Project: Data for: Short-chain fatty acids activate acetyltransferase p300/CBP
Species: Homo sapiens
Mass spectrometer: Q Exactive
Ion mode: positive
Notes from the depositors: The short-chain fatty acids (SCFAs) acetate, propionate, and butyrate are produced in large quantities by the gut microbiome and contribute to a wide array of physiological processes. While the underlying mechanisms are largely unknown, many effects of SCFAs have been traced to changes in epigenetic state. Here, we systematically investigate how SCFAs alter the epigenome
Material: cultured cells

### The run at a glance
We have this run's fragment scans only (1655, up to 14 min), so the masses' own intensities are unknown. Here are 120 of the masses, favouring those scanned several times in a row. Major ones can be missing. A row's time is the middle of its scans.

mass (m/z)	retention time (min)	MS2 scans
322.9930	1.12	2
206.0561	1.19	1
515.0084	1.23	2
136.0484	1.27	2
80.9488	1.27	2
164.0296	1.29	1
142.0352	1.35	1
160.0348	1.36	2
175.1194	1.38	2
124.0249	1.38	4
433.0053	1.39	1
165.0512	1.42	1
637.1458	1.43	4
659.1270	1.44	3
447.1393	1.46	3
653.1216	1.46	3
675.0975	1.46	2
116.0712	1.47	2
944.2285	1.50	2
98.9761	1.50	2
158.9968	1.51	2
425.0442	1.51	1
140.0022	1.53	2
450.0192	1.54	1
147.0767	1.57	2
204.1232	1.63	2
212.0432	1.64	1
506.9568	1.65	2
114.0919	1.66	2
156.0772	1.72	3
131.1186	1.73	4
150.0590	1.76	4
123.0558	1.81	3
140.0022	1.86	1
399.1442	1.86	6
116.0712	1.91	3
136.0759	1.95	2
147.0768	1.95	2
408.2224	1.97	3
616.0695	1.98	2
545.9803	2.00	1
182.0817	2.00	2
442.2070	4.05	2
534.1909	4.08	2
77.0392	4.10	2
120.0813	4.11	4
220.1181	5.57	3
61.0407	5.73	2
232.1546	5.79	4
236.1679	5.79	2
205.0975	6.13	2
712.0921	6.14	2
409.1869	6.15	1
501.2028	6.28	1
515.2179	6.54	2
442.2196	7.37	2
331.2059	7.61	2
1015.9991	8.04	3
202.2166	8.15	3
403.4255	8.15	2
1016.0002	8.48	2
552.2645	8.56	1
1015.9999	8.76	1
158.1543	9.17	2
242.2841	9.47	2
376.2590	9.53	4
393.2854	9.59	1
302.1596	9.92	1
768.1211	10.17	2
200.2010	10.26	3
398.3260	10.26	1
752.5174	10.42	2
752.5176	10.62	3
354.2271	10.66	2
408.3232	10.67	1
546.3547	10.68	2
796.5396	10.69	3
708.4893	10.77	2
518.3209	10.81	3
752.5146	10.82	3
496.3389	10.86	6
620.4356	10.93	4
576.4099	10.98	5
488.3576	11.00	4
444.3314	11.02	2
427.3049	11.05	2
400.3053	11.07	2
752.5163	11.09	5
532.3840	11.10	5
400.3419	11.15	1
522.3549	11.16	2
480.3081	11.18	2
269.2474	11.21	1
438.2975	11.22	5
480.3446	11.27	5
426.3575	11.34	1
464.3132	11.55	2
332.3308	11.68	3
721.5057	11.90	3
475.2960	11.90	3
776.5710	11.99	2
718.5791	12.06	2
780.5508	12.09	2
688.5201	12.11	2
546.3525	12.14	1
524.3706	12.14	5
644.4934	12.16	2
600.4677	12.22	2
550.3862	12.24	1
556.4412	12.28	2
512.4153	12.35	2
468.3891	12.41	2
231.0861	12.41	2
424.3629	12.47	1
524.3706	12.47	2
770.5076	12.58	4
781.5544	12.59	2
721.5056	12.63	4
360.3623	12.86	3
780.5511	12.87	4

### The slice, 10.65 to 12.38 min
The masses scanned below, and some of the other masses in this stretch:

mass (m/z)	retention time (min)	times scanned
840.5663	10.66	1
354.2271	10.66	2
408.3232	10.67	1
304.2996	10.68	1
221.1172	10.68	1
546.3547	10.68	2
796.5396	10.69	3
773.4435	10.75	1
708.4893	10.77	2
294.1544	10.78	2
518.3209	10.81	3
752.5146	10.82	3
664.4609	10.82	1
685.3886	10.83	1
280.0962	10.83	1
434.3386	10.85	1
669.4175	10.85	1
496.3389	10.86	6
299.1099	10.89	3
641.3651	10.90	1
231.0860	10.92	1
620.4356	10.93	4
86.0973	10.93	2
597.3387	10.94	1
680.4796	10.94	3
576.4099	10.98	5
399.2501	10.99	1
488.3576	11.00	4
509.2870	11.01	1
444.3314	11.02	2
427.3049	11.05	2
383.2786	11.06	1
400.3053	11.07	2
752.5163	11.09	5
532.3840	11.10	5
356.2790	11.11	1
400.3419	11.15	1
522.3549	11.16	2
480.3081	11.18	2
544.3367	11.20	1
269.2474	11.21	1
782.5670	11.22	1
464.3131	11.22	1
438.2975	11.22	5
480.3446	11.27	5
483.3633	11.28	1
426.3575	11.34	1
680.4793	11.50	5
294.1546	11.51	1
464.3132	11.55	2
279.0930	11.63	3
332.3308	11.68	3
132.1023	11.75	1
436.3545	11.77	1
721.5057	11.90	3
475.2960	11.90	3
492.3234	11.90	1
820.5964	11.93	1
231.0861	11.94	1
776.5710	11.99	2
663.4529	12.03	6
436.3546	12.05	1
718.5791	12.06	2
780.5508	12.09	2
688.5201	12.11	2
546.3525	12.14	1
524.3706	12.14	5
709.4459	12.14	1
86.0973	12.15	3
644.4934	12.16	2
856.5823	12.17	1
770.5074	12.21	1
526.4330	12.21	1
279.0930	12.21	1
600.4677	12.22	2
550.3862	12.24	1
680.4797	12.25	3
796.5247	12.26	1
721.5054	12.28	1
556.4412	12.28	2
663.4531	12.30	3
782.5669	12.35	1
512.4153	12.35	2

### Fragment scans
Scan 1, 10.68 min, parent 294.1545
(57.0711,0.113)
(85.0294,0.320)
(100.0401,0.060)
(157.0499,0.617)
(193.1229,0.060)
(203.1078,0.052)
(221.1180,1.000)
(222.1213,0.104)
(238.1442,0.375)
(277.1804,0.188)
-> Tentative composition C12H24NO7+. Much of the strong signal is not assigned to this ion.

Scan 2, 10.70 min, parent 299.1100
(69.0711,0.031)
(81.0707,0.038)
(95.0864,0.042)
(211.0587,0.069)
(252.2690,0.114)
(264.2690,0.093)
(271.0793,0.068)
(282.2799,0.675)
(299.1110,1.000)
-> The ion is C12H20NaO7+.

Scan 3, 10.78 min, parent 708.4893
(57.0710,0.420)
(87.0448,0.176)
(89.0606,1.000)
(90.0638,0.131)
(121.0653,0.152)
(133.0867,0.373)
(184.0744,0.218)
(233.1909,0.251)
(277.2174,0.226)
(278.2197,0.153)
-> Likely Octoxynol-11, CC(C)(C)CC(C)(C)c1ccc(OCCOCCOCCOCCOCCOCCOCCOCCOCCOCCOCCO)cc1 (C36H66O12, [M+NH4]+). Confidence 0.75.
Candidates for C36H66O12 [M+NH4]+, with the chance of each:
- Octoxynol-11, CC(C)(C)CC(C)(C)c1ccc(OCCOCCOCCOCCOCCOCCOCCOCCOCCOCCOCCO)cc1 (75%)
- CCCCCCCCc1ccc(OCCOCCOCCOCCOCCOCCOCCOCCOCCOCCOCCO)cc1 (3%)
- none of these (22%)
Peaks:
- 277.2174 = C18H29O2+ from *CCOCCOc1ccc(C(C)(C)CC(C)(C)C)cc1
- 233.1909 = C16H25O+ from *CCOc1ccc(C(C)(C)CC(C)(C)C)cc1
- 133.0867 = C6H13O3+ from *CCOCCOCCO
- 121.0653 = C8H9O+
- 89.0606 = C4H9O2+ from *CCOCCO
- 87.0448 = C4H7O2+
- 57.0710 = C4H9+ from *C(C)(C)C

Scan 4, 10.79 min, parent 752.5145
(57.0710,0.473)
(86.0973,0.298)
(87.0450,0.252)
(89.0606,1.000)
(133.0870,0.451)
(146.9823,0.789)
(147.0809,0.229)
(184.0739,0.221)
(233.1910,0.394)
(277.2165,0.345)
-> The ion is C38H74NO13+. A better scan would help confirm this. Confidence 0.90.
Peaks:
- 277.2165 = C18H29O2+
- 233.1910 = C16H25O+
- 147.0809 = C10H11O+
- 133.0870 = C6H13O3+
- 89.0606 = C4H9O2+
- 87.0450 = C4H7O2+
- 57.0710 = C4H9+

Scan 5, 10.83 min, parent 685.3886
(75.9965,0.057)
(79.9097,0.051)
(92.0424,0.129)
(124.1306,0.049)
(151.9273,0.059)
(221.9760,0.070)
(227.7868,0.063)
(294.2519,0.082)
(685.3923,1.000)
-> Tentative composition C34H62KO11+. This ion alone may not settle the call.

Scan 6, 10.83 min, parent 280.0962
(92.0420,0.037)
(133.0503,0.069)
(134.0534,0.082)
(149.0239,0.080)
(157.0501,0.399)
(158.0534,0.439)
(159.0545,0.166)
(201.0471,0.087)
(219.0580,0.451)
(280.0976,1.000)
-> No confident match or formula.

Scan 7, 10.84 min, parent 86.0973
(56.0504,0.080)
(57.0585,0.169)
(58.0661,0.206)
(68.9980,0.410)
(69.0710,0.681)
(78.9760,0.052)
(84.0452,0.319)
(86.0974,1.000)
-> Neutral losses: NH3 to 69.0710, C2H4 to 58.0661. Small ions: 69.0710 C5H9+, 58.0661 C3H8N+, 56.0504 C3H6N+.

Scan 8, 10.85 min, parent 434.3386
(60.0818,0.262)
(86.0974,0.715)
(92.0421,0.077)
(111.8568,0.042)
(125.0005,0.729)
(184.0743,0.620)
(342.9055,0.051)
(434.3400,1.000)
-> C23H49NO4P+; most likely C23H48NO4P as [M+H]+. No structure assigned. Confidence 0.82.
Peaks:
- 434.3400 = C23H49NO4P+ precursor
- 184.0743 = C5H15NO4P+
- 125.0005 = C2H6O4P+
- 86.0974 = C5H12N+
- 60.0818 = C3H10N+

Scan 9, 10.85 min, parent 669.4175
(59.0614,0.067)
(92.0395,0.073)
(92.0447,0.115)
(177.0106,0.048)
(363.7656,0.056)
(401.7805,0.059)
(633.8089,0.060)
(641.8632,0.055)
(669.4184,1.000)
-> The ion is C34H62NaO11+. This ion alone may not settle the call.

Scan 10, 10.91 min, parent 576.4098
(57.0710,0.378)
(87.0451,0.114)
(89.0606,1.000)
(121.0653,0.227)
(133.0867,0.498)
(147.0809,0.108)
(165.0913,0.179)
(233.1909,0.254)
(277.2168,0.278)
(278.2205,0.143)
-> Likely Anapoe-X-114, CC(C)(C)CC(C)(C)c1ccc(OCCOCCOCCOCCOCCOCCOCCOCCO)cc1 (C30H54O9, [M+NH4]+). Confidence 0.72. Class: Benzene and substituted derivatives.
Candidates for C30H54O9 [M+NH4]+, with the chance of each:
- Anapoe-X-114, CC(C)(C)CC(C)(C)c1ccc(OCCOCCOCCOCCOCCOCCOCCOCCO)cc1 (72%)
- none of these (28%)
Peaks:
- 277.2168 = C18H29O2+ from *CCOCCOc1ccc(C(C)(C)CC(C)(C)C)cc1
- 233.1909 = C16H25O+ from *CCOc1ccc(C(C)(C)CC(C)(C)C)cc1
- 165.0913 = C10H13O2+
- 147.0809 = C10H11O+
- 133.0867 = C6H13O3+ from *CCOCCOCCO
- 121.0653 = C8H9O+
- 89.0606 = C4H9O2+ from *CCOCCO
- 87.0451 = C4H7O2+
- 57.0710 = C4H9+ from *C(C)(C)C

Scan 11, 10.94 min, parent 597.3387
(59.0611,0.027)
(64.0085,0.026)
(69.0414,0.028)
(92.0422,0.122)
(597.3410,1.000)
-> Elutes with scan 10, and together they fit one molecule, C30H54O9, as [M+NH4]+ there and [M+K]+ here. So this ion is probably C30H54KO9+.

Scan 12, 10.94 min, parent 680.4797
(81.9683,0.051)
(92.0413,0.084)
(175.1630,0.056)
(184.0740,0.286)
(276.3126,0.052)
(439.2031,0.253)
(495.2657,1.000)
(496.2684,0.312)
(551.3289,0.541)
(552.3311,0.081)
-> Tentative composition C42H67NO4P+. Confidence 0.67.
Peaks:
- 551.3289 = C34H48O4P+ (loss of C8H19N)
- 495.2657 = C30H40O4P+ (loss of C12H27N)
- 439.2031 = C26H32O4P+
- 184.0740 = C5H15NO4P+

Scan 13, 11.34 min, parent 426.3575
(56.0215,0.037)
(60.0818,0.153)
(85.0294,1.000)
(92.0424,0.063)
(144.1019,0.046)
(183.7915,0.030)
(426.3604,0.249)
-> The ion is C25H48NO4+. Confidence 1.00.
Peaks:
- 426.3604 = C25H48NO4+ precursor
- 144.1019 = C7H14NO2+
- 85.0294 = C4H5O2+
- 60.0818 = C3H10N+

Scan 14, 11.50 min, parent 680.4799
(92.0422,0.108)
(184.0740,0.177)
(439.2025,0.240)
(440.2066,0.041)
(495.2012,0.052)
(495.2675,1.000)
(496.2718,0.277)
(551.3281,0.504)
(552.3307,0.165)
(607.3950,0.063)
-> The ion is C42H67NO4P+. This ion alone may not settle the call.

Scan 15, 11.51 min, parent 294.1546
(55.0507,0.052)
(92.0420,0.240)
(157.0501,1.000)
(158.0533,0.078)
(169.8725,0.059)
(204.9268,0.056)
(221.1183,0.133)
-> Tentatively Triethyl citrate, CCOC(=O)CC(O)(CC(=O)OCC)C(=O)OCC (C12H20O7, [M+NH4]+). This ion alone may not settle the call. Confidence 0.53.
Peaks:
- 157.0501 = C7H9O4+

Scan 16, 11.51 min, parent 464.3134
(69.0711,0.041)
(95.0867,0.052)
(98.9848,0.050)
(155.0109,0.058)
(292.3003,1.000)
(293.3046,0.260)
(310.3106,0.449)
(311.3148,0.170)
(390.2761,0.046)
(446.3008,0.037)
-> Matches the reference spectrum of LPE O-18:2: C23H46NO6P, ion [M+H]+. Double-bond position and branching are not determined.
Peaks:
- 310.3106 = C20H40NO+ (loss of C3H7O5P)
- 292.3003 = C20H38N+ (loss of C3H9O6P)
- 155.0109 = C3H8O5P+

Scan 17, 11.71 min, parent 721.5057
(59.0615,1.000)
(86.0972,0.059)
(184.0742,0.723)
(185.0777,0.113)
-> Small ions: 86.0972 C5H12N+, 59.0615 C2H7N2+.

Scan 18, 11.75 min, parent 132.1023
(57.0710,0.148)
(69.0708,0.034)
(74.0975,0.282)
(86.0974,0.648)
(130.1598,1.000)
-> The ion is C6H14NO2+. Confidence 1.00.
Peaks:
- 86.0974 = C5H12N+ (loss of CH2O2)
- 74.0975 = C4H12N+ (loss of C2H2O2)
- 57.0710 = C4H9+ (loss of C2H5NO2)

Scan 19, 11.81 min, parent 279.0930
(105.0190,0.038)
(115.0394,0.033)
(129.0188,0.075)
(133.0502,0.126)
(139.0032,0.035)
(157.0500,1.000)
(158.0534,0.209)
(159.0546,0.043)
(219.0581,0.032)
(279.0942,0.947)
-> Tentative composition C18H16OP+. Much of the strong signal is not assigned to this ion.

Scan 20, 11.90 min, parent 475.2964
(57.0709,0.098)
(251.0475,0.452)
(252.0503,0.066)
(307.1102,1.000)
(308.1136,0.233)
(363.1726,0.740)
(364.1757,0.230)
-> C28H44O4P+; most likely C28H43O4P as [M+H]+. No structure assigned. Confidence 0.89.
Peaks:
- 363.1726 = C20H28O4P+ (loss of C8H16)
- 307.1102 = C16H20O4P+ (loss of C12H24)
- 251.0475 = C12H12O4P+
- 57.0709 = C4H9+

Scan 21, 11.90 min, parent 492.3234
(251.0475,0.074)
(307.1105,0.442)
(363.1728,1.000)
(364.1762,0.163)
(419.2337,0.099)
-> Appears at about the same time as scan 20, and the two masses fit one molecule, C28H43O4P, as [M+H]+ there and [M+NH4]+ here. Tentatively bis(2,4-ditert-butylphenyl) hydrogen phosphate, CC(C)(C)c1ccc(OP(=O)(O)Oc2ccc(C(C)(C)C)cc2C(C)(C)C)c(C(C)(C)C)c1 (C28H43O4P, [M+NH4]+). Confidence 0.62.
Candidates for C28H43O4P [M+NH4]+, with the chance of each:
- bis(2,4-ditert-butylphenyl) hydrogen phosphate, CC(C)(C)c1ccc(OP(=O)(O)Oc2ccc(C(C)(C)C)cc2C(C)(C)C)c(C(C)(C)C)c1 (62%)
- bis(2,6-ditert-butylphenyl) hydrogen phosphate, CC(C)(C)c1cccc(C(C)(C)C)c1OP(=O)(O)Oc1c(C(C)(C)C)cccc1C(C)(C)C (4%)
- bis(3,5-ditert-butylphenyl) hydrogen phosphate, CC(C)(C)c1cc(OP(=O)(O)Oc2cc(C(C)(C)C)cc(C(C)(C)C)c2)cc(C(C)(C)C)c1 (3%)
- none of these (31%)
Peaks:
- 363.1728 = C20H28O4P+ (loss of C8H19N)
- 307.1105 = C16H20O4P+ (loss of C12H27N)
- 251.0475 = C12H12O4P+

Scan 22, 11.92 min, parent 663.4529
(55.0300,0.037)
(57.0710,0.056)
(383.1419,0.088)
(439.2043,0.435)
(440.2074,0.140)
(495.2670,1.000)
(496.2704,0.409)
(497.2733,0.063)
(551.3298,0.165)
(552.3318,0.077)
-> Likely Tris(2,4-di-tert-butylphenyl)phosphate, CC(C)(C)c1ccc(OP(=O)(Oc2ccc(C(C)(C)C)cc2C(C)(C)C)Oc2ccc(C(C)(C)C)cc2C(C)(C)C)c(C(C)(C)C)c1 (C42H63O4P, [M+H]+). Confidence 0.83.
Candidates for C42H63O4P [M+H]+, with the chance of each:
- Tris(2,4-di-tert-butylphenyl)phosphate, CC(C)(C)c1ccc(OP(=O)(Oc2ccc(C(C)(C)C)cc2C(C)(C)C)Oc2ccc(C(C)(C)C)cc2C(C)(C)C)c(C(C)(C)C)c1 (83%)
- none of these (17%)
Peaks:
- 551.3298 = C34H48O4P+ (loss of C8H16)
- 495.2670 = C30H40O4P+ (loss of C12H24)
- 439.2043 = C26H32O4P+
- 383.1419 = C22H24O4P+
- 57.0710 = C4H9+ from *C(C)(C)C

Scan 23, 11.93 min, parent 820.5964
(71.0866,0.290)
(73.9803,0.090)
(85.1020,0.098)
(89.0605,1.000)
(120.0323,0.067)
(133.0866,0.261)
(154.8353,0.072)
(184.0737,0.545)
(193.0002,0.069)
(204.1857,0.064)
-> Small ions: 89.0605 C4H9O2+, 85.1020 C6H13+, 71.0866 C5H11+. Often a marker: 89.0605 (polyethylene glycol unit); isomers are possible.

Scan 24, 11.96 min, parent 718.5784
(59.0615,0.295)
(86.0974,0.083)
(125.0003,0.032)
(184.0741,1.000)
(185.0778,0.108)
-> ether phosphatidylcholine; PC O-32:1; C40H80NO7P; [M+H]+. Only the total of carbons and double bonds is known.
Peaks:
- 184.0741 = C5H15NO4P+
- 86.0974 = C5H12N+

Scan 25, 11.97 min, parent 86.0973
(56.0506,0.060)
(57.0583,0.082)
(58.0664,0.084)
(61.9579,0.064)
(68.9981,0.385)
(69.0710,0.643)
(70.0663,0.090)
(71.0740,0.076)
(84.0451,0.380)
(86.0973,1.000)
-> Neutral losses: NH3 to 69.0710, C2H4 to 58.0664. Small ions: 70.0663 C4H8N+, 69.0710 C5H9+, 58.0664 C3H8N+, 56.0506 C3H6N+.

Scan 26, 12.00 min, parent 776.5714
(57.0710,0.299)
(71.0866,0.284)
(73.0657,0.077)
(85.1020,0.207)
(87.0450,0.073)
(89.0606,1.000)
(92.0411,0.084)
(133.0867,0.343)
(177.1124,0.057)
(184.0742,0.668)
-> Small ions: 89.0606 C4H9O2+, 87.0450 C4H7O2+, 85.1020 C6H13+, 73.0657 C4H9O+, 71.0866 C5H11+, 57.0710 C4H9+. Often a marker: 89.0606 (polyethylene glycol unit); isomers are possible.

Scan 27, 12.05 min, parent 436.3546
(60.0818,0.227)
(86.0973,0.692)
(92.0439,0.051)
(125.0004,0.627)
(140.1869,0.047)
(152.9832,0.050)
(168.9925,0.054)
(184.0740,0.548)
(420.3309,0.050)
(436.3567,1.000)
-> Tentatively 2-[hydroxy(octadecoxy)phosphoryl]oxyethyl-trimethylazanium, CCCCCCCCCCCCCCCCCCOP(=O)([O-])OCC[N+](C)(C)C or a related isomer (C23H50NO4P, [M+H]+). Confidence 0.68.
Peaks:
- 436.3567 = C23H51NO4P+ precursor
- 184.0740 = C5H15NO4P+
- 125.0004 = C2H6O4P+
- 86.0973 = C5H12N+
- 60.0818 = C3H10N+

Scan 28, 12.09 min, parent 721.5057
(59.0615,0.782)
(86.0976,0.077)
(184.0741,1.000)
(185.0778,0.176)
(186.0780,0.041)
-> Small ions: 86.0976 C5H12N+, 59.0615 C2H7N2+.

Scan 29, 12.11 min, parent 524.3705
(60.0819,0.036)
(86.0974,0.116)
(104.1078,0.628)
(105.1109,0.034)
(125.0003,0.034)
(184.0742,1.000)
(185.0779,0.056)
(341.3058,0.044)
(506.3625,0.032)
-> [M+H]+ of LPC 18:0, C26H54NO7P (rule-based lipid annotation).
Peaks:
- 341.3058 = C21H41O3+ (loss of C5H14NO4P)
- 184.0742 = C5H15NO4P+
- 104.1078 = C5H14NO+
- 86.0974 = C5H12N+

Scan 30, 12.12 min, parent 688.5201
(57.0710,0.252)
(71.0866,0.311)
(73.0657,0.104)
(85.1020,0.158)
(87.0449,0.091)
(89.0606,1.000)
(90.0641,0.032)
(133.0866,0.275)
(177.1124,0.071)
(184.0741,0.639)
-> Small ions: 89.0606 C4H9O2+, 87.0449 C4H7O2+, 85.1020 C6H13+, 73.0657 C4H9O+, 71.0866 C5H11+, 57.0710 C4H9+. Often a marker: 89.0606 (polyethylene glycol unit); isomers are possible.

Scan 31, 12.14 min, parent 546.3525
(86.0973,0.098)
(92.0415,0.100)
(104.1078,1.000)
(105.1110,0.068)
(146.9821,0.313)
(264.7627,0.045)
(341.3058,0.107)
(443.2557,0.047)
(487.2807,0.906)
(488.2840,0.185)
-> Comes out with scan 29, and together they fit one molecule, C26H54NO7P, as [M+H]+ there and [M+Na]+ here. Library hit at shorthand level: LPC 18:0 | C26H54NO7P | [M+Na]+.
Peaks:
- 487.2807 = C23H45NaO7P+ (loss of C3H9N)
- 341.3058 = C21H41O3+
- 146.9821 = C2H5NaO4P+
- 104.1078 = C5H14NO+
- 86.0973 = C5H12N+

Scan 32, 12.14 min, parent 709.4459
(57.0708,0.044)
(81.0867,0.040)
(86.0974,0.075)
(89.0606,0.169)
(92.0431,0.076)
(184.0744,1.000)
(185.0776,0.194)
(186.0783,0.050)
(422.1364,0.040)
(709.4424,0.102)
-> Small ions: 89.0606 C4H9O2+, 86.0974 C5H12N+. Often a marker: 89.0606 (polyethylene glycol unit); isomers are possible.

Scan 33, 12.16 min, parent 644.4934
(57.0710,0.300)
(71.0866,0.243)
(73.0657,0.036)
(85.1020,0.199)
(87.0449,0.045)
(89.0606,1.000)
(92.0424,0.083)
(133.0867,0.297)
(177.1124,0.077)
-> Tentatively CCCCCCCCCCCCOCCOCCOCCOCCOCCOCCOCCOCCOCCOCCO or a related isomer (C32H66O11, [M+NH4]+). Confidence 0.53.
Peaks:
- 177.1124 = C8H17O4+
- 133.0867 = C6H13O3+
- 89.0606 = C4H9O2+
- 87.0449 = C4H7O2+
- 85.1020 = C6H13+
- 71.0866 = C5H11+
- 57.0710 = C4H9+

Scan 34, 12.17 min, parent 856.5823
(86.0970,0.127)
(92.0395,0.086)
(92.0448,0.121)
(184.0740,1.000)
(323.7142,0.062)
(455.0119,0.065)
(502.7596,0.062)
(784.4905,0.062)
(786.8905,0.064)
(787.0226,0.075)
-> phosphatidylcholine; PC 42:9; C50H82NO8P; [M+H]+. Only the total of carbons and double bonds is known.
Peaks:
- 184.0740 = C5H15NO4P+
- 86.0970 = C5H12N+

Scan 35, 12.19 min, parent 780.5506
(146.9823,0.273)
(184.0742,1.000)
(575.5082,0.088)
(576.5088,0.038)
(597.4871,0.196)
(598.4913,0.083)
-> Tentative composition C42H80NNaO8P+. Confidence 0.62.
Peaks:
- 575.5082 = C37H67O4+
- 146.9823 = C2H5NaO4P+

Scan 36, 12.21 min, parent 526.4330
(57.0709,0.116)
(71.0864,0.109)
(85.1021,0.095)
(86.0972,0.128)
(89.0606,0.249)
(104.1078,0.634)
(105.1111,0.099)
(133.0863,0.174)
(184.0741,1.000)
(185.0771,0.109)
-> Small ions: 104.1078 C5H14NO+, 89.0606 C4H9O2+, 86.0972 C5H12N+, 85.1021 C6H13+, 71.0864 C5H11+, 57.0709 C4H9+. Often a marker: 104.1078 (choline), 89.0606 (polyethylene glycol unit); isomers are possible.

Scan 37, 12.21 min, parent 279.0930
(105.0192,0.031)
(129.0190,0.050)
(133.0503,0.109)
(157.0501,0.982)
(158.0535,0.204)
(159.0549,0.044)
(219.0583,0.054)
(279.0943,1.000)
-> Tentative composition C18H16OP+. Much of the strong signal is not assigned to this ion.

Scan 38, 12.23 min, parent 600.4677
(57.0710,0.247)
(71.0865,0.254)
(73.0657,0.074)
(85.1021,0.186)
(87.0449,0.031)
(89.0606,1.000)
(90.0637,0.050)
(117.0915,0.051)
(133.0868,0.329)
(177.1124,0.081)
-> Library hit: Polidocanol; C30H62O10; [M+NH4]+; CCCCCCCCCCCCOCCOCCOCCOCCOCCOCCOCCOCCOCCO. Branching and double-bond position are not determined by this spectrum.
Peaks:
- 177.1124 = C8H17O4+
- 133.0868 = C6H13O3+
- 117.0915 = C6H13O2+
- 89.0606 = C4H9O2+
- 85.1021 = C6H13+
- 73.0657 = C4H9O+
- 71.0865 = C5H11+
- 57.0710 = C4H9+

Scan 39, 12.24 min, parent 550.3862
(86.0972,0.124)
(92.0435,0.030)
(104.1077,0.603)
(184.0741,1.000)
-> Fragments are those of a lysophosphatidylcholine. Mass fits LPC 20:1, C28H56NO7P, as [M+H]+.
Peaks:
- 184.0741 = C5H15NO4P+
- 104.1077 = C5H14NO+
- 86.0972 = C5H12N+

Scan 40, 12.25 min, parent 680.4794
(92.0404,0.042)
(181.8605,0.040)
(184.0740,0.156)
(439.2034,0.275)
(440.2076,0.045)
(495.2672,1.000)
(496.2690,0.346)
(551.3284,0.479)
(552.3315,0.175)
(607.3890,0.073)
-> Tentatively Tris(2,4-di-tert-butylphenyl)phosphate, CC(C)(C)c1ccc(OP(=O)(Oc2ccc(C(C)(C)C)cc2C(C)(C)C)Oc2ccc(C(C)(C)C)cc2C(C)(C)C)c(C(C)(C)C)c1 or a related isomer (C42H63O4P, [M+NH4]+). Confidence 0.66.
Candidates for C42H63O4P [M+NH4]+, with the chance of each:
- Tris(2,4-di-tert-butylphenyl)phosphate, CC(C)(C)c1ccc(OP(=O)(Oc2ccc(C(C)(C)C)cc2C(C)(C)C)Oc2ccc(C(C)(C)C)cc2C(C)(C)C)c(C(C)(C)C)c1 (44%)
- tris(3,5-ditert-butylphenyl) phosphate, CC(C)(C)c1cc(OP(=O)(Oc2cc(C(C)(C)C)cc(C(C)(C)C)c2)Oc2cc(C(C)(C)C)cc(C(C)(C)C)c2)cc(C(C)(C)C)c1 (5%)
- none of these (51%)
Peaks:
- 551.3284 = C34H48O4P+ (loss of C8H19N)
- 495.2672 = C30H40O4P+ (loss of C12H27N)
- 439.2034 = C26H32O4P+
- 184.0740 = C5H15NO4P+

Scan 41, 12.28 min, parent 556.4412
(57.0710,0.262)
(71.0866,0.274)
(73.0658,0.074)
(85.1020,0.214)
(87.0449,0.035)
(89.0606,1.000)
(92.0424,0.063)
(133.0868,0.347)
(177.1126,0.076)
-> Likely Octaethylene glycol monododecyl ether, CCCCCCCCCCCCOCCOCCOCCOCCOCCOCCOCCOCCO or a close isomer (C28H58O9, [M+NH4]+). Confidence 0.74. Class: Organooxygen compounds.
Peaks:
- 177.1126 = C8H17O4+
- 133.0868 = C6H13O3+
- 89.0606 = C4H9O2+
- 85.1020 = C6H13+
- 73.0658 = C4H9O+
- 71.0866 = C5H11+
- 57.0710 = C4H9+

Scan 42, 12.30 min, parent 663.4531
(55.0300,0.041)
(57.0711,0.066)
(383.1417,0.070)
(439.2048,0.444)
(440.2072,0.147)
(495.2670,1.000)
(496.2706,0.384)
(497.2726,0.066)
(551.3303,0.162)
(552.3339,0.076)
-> Likely Tris(2,4-di-tert-butylphenyl)phosphate, CC(C)(C)c1ccc(OP(=O)(Oc2ccc(C(C)(C)C)cc2C(C)(C)C)Oc2ccc(C(C)(C)C)cc2C(C)(C)C)c(C(C)(C)C)c1 (C42H63O4P, [M+H]+). Confidence 0.82.
Candidates for C42H63O4P [M+H]+, with the chance of each:
- Tris(2,4-di-tert-butylphenyl)phosphate, CC(C)(C)c1ccc(OP(=O)(Oc2ccc(C(C)(C)C)cc2C(C)(C)C)Oc2ccc(C(C)(C)C)cc2C(C)(C)C)c(C(C)(C)C)c1 (82%)
- none of these (18%)
Peaks:
- 551.3303 = C34H48O4P+ (loss of C8H16)
- 495.2670 = C30H40O4P+ (loss of C12H24)
- 439.2048 = C26H32O4P+
- 383.1417 = C22H24O4P+
- 57.0711 = C4H9+ from *C(C)(C)C

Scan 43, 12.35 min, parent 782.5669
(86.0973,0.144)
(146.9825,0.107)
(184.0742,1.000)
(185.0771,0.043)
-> The ion is C42H82NNaO8P+. Confidence 0.95.
Peaks:
- 146.9825 = C2H5NaO4P+
- 86.0973 = C5H12N+

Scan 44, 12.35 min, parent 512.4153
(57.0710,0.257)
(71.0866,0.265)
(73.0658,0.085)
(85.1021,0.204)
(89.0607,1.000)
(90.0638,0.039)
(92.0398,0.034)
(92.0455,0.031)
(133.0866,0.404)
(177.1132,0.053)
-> Tentatively Dodecylheptaglycol, CCCCCCCCCCCCOCCOCCOCCOCCOCCOCCOCCO or a related isomer (C26H54O8, [M+NH4]+). Confidence 0.52.
Peaks:
- 177.1132 = C8H17O4+
- 133.0866 = C6H13O3+
- 89.0607 = C4H9O2+
- 85.1021 = C6H13+
- 73.0658 = C4H9O+
- 71.0866 = C5H11+
- 57.0710 = C4H9+

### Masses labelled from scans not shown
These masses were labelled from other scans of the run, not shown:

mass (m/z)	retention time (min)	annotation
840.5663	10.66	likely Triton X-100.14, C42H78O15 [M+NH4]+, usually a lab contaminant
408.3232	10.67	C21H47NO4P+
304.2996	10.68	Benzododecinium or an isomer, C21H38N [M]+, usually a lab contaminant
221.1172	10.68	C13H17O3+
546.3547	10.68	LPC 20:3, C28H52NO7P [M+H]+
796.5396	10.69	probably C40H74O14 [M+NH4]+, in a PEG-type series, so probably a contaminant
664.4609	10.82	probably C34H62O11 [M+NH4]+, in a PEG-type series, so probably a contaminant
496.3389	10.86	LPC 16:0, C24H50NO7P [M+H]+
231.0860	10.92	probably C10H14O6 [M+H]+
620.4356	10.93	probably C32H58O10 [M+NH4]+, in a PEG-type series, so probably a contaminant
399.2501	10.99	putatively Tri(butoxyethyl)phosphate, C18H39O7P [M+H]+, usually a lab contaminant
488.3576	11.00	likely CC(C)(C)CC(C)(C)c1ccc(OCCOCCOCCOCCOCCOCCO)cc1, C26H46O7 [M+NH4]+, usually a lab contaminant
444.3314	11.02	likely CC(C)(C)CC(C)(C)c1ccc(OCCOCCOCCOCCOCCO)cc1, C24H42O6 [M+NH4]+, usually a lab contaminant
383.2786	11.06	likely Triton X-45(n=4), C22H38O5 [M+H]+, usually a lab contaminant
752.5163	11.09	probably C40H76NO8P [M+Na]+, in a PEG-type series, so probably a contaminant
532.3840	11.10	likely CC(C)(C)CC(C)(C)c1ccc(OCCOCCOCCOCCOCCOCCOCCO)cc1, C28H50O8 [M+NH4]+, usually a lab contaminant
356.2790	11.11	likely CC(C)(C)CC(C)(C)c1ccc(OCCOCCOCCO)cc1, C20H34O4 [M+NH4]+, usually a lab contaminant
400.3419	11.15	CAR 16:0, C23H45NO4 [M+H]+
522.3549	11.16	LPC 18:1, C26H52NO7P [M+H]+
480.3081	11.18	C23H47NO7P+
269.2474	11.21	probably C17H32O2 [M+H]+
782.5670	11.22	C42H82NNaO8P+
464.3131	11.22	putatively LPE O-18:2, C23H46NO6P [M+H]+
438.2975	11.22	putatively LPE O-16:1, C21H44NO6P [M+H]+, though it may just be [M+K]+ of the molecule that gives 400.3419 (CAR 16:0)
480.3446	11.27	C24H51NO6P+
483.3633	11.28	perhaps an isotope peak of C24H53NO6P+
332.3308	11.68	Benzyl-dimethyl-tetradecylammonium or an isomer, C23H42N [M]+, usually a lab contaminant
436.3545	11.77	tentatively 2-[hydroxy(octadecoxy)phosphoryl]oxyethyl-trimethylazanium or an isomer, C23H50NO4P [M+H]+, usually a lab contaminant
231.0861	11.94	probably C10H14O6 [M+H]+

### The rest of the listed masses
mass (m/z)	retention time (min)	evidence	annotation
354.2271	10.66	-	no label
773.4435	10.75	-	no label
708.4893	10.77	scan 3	likely Octoxynol-11, C36H66O12 [M+NH4]+, usually a lab contaminant
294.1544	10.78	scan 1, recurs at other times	tentatively C12H24NO7+ (the spectrum may be mixed) (perhaps background, or a peak's tail)
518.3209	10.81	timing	probably [M+Na]+ of the molecule that gives 496.3389 (LPC 16:0)
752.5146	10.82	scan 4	probably C38H74NO13+, in a PEG-type series, so probably a contaminant
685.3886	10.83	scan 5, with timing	probably [M+K]+ of the molecule that gives 664.4609 (C34H62O11), in a PEG-type series, so probably a contaminant
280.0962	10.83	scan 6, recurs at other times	no label (perhaps background, or a peak's tail)
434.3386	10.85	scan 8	probably C23H48NO4P [M+H]+
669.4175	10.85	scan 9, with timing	probably [M+Na]+ of the molecule that gives 664.4609 (C34H62O11), in a PEG-type series, so probably a contaminant
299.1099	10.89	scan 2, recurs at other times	probably C12H20NaO7+ (perhaps background, or a peak's tail)
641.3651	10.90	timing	probably [M+K]+ of the molecule that gives 620.4356 (C32H58O10), in a PEG-type series, so probably a contaminant
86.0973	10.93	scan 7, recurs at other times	no label (perhaps background, or a peak's tail)
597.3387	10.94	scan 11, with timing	probably [M+K]+ of the molecule that gives 576.4099 (likely Anapoe-X-114), usually a lab contaminant
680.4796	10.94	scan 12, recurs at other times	tentatively C42H67NO4P+ (perhaps background, or a peak's tail)
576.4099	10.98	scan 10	likely Anapoe-X-114, C30H54O9 [M+NH4]+, usually a lab contaminant
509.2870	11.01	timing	probably [M+K]+ of the molecule that gives 488.3576 (C26H46O7), usually a lab contaminant
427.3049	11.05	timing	probably [M+H]+ of the molecule that gives 444.3314 (likely CC(C)(C)CC(C)(C)c1ccc(OCCOCCOCCOCCOCCO)cc1), usually a lab contaminant
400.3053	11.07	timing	probably [M+NH4]+ of the molecule that gives 383.2786 (likely Triton X-45(n=4)), usually a lab contaminant
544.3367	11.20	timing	probably [M+Na]+ of the molecule that gives 522.3549 (LPC 18:1)
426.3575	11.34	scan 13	C25H48NO4+
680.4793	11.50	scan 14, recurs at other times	probably C42H67NO4P+ (perhaps background, or a peak's tail)
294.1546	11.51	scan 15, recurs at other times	tentatively Triethyl citrate, C12H20O7 [M+NH4]+, usually a lab contaminant (perhaps background, or a peak's tail)
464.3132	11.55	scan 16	putatively LPE O-18:2, C23H46NO6P [M+H]+
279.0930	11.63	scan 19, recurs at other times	tentatively C18H16OP+ (the spectrum may be mixed) (perhaps background, or a peak's tail)
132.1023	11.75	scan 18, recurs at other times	C6H14NO2+ (perhaps background, or a peak's tail)
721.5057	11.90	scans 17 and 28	no label
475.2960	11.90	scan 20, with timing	probably [M+H]+ of the molecule that gives 492.3234 (C28H43O4P), usually a lab contaminant
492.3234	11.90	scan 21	tentatively bis(2,4-ditert-butylphenyl) hydrogen phosphate, C28H43O4P [M+NH4]+, usually a lab contaminant
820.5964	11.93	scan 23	no label
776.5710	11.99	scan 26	no label
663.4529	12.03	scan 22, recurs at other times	likely Tris(2,4-di-tert-butylphenyl)phosphate, C42H63O4P [M+H]+, usually a lab contaminant (perhaps background, or a peak's tail)
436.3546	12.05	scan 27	tentatively 2-[hydroxy(octadecoxy)phosphoryl]oxyethyl-trimethylazanium or an isomer, C23H50NO4P [M+H]+, usually a lab contaminant
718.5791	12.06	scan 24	PC O-32:1, C40H80NO7P [M+H]+
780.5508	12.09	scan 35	tentatively C42H80NNaO8P+
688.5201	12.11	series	likely an ethoxylated polymer, in a series 44.026 Da apart in neutral mass
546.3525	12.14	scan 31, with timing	probably [M+Na]+ of the molecule that gives 524.3706 (LPC 18:0)
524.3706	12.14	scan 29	LPC 18:0, C26H54NO7P [M+H]+
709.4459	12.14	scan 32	no label
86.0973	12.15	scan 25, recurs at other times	no label (perhaps background, or a peak's tail)
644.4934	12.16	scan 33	tentatively CCCCCCCCCCCCOCCOCCOCCOCCOCCOCCOCCOCCOCCOCCO or an isomer, C32H66O11 [M+NH4]+, usually a lab contaminant
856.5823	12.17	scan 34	PC 42:9, C50H82NO8P [M+H]+
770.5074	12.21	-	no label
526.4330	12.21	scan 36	no label
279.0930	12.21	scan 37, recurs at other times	tentatively C18H16OP+ (the spectrum may be mixed) (perhaps background, or a peak's tail)
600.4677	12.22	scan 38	putatively Polidocanol or an isomer, C30H62O10 [M+NH4]+, usually a lab contaminant
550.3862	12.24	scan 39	LPC 20:1, C28H56NO7P [M+H]+
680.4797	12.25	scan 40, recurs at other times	tentatively Tris(2,4-di-tert-butylphenyl)phosphate or an isomer, C42H63O4P [M+NH4]+, usually a lab contaminant (perhaps background, or a peak's tail)
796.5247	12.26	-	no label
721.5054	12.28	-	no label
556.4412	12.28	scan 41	likely Octaethylene glycol monododecyl ether or an isomer, C28H58O9 [M+NH4]+, usually a lab contaminant
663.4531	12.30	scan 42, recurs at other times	likely Tris(2,4-di-tert-butylphenyl)phosphate, C42H63O4P [M+H]+, usually a lab contaminant (perhaps background, or a peak's tail)
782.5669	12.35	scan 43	C42H82NNaO8P+
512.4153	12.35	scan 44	tentatively Dodecylheptaglycol or an isomer, C26H54O8 [M+NH4]+, usually a lab contaminant

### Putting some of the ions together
- At 10.82 min, 3 masses probably come from one molecule, C34H62O11, in a PEG-type series, so probably a contaminant: 664.4609 [M+NH4]+, 669.4175 [M+Na]+ and 685.3886 [M+K]+.
- At 10.86 min, 2 masses probably come from one molecule, LPC 16:0 (C24H50NO7P): 496.3389 [M+H]+ and 518.3209 [M+Na]+.
- At 10.93 min, 2 masses probably come from one molecule, C32H58O10, in a PEG-type series, so probably a contaminant: 620.4356 [M+NH4]+ and 641.3651 [M+K]+.
- At 10.98 min, 2 masses probably come from one molecule, likely Anapoe-X-114 (C30H54O9), usually a lab contaminant: 576.4099 [M+NH4]+ and 597.3387 [M+K]+.
- At 11.00 min, 2 masses probably come from one molecule, likely CC(C)(C)CC(C)(C)c1ccc(OCCOCCOCCOCCOCCOCCO)cc1 (C26H46O7), usually a lab contaminant: 488.3576 [M+NH4]+ and 509.2870 [M+K]+.
- At 11.02 min, 2 masses probably come from one molecule, likely CC(C)(C)CC(C)(C)c1ccc(OCCOCCOCCOCCOCCO)cc1 (C24H42O6), usually a lab contaminant: 444.3314 [M+NH4]+ and 427.3049 [M+H]+.
- At 11.06 min, 2 masses probably come from one molecule, likely Triton X-45(n=4) (C22H38O5), usually a lab contaminant: 383.2786 [M+H]+ and 400.3053 [M+NH4]+.
- At 11.16 min, 2 masses probably come from one molecule, LPC 18:1 (C26H52NO7P): 522.3549 [M+H]+ and 544.3367 [M+Na]+.
- At 11.90 min, 2 masses probably come from one molecule, tentatively bis(2,4-ditert-butylphenyl) hydrogen phosphate (C28H43O4P), usually a lab contaminant: 492.3234 [M+NH4]+ and 475.2960 [M+H]+.
- At 12.14 min, 2 masses probably come from one molecule, LPC 18:0 (C26H54NO7P): 524.3706 [M+H]+ and 546.3525 [M+Na]+.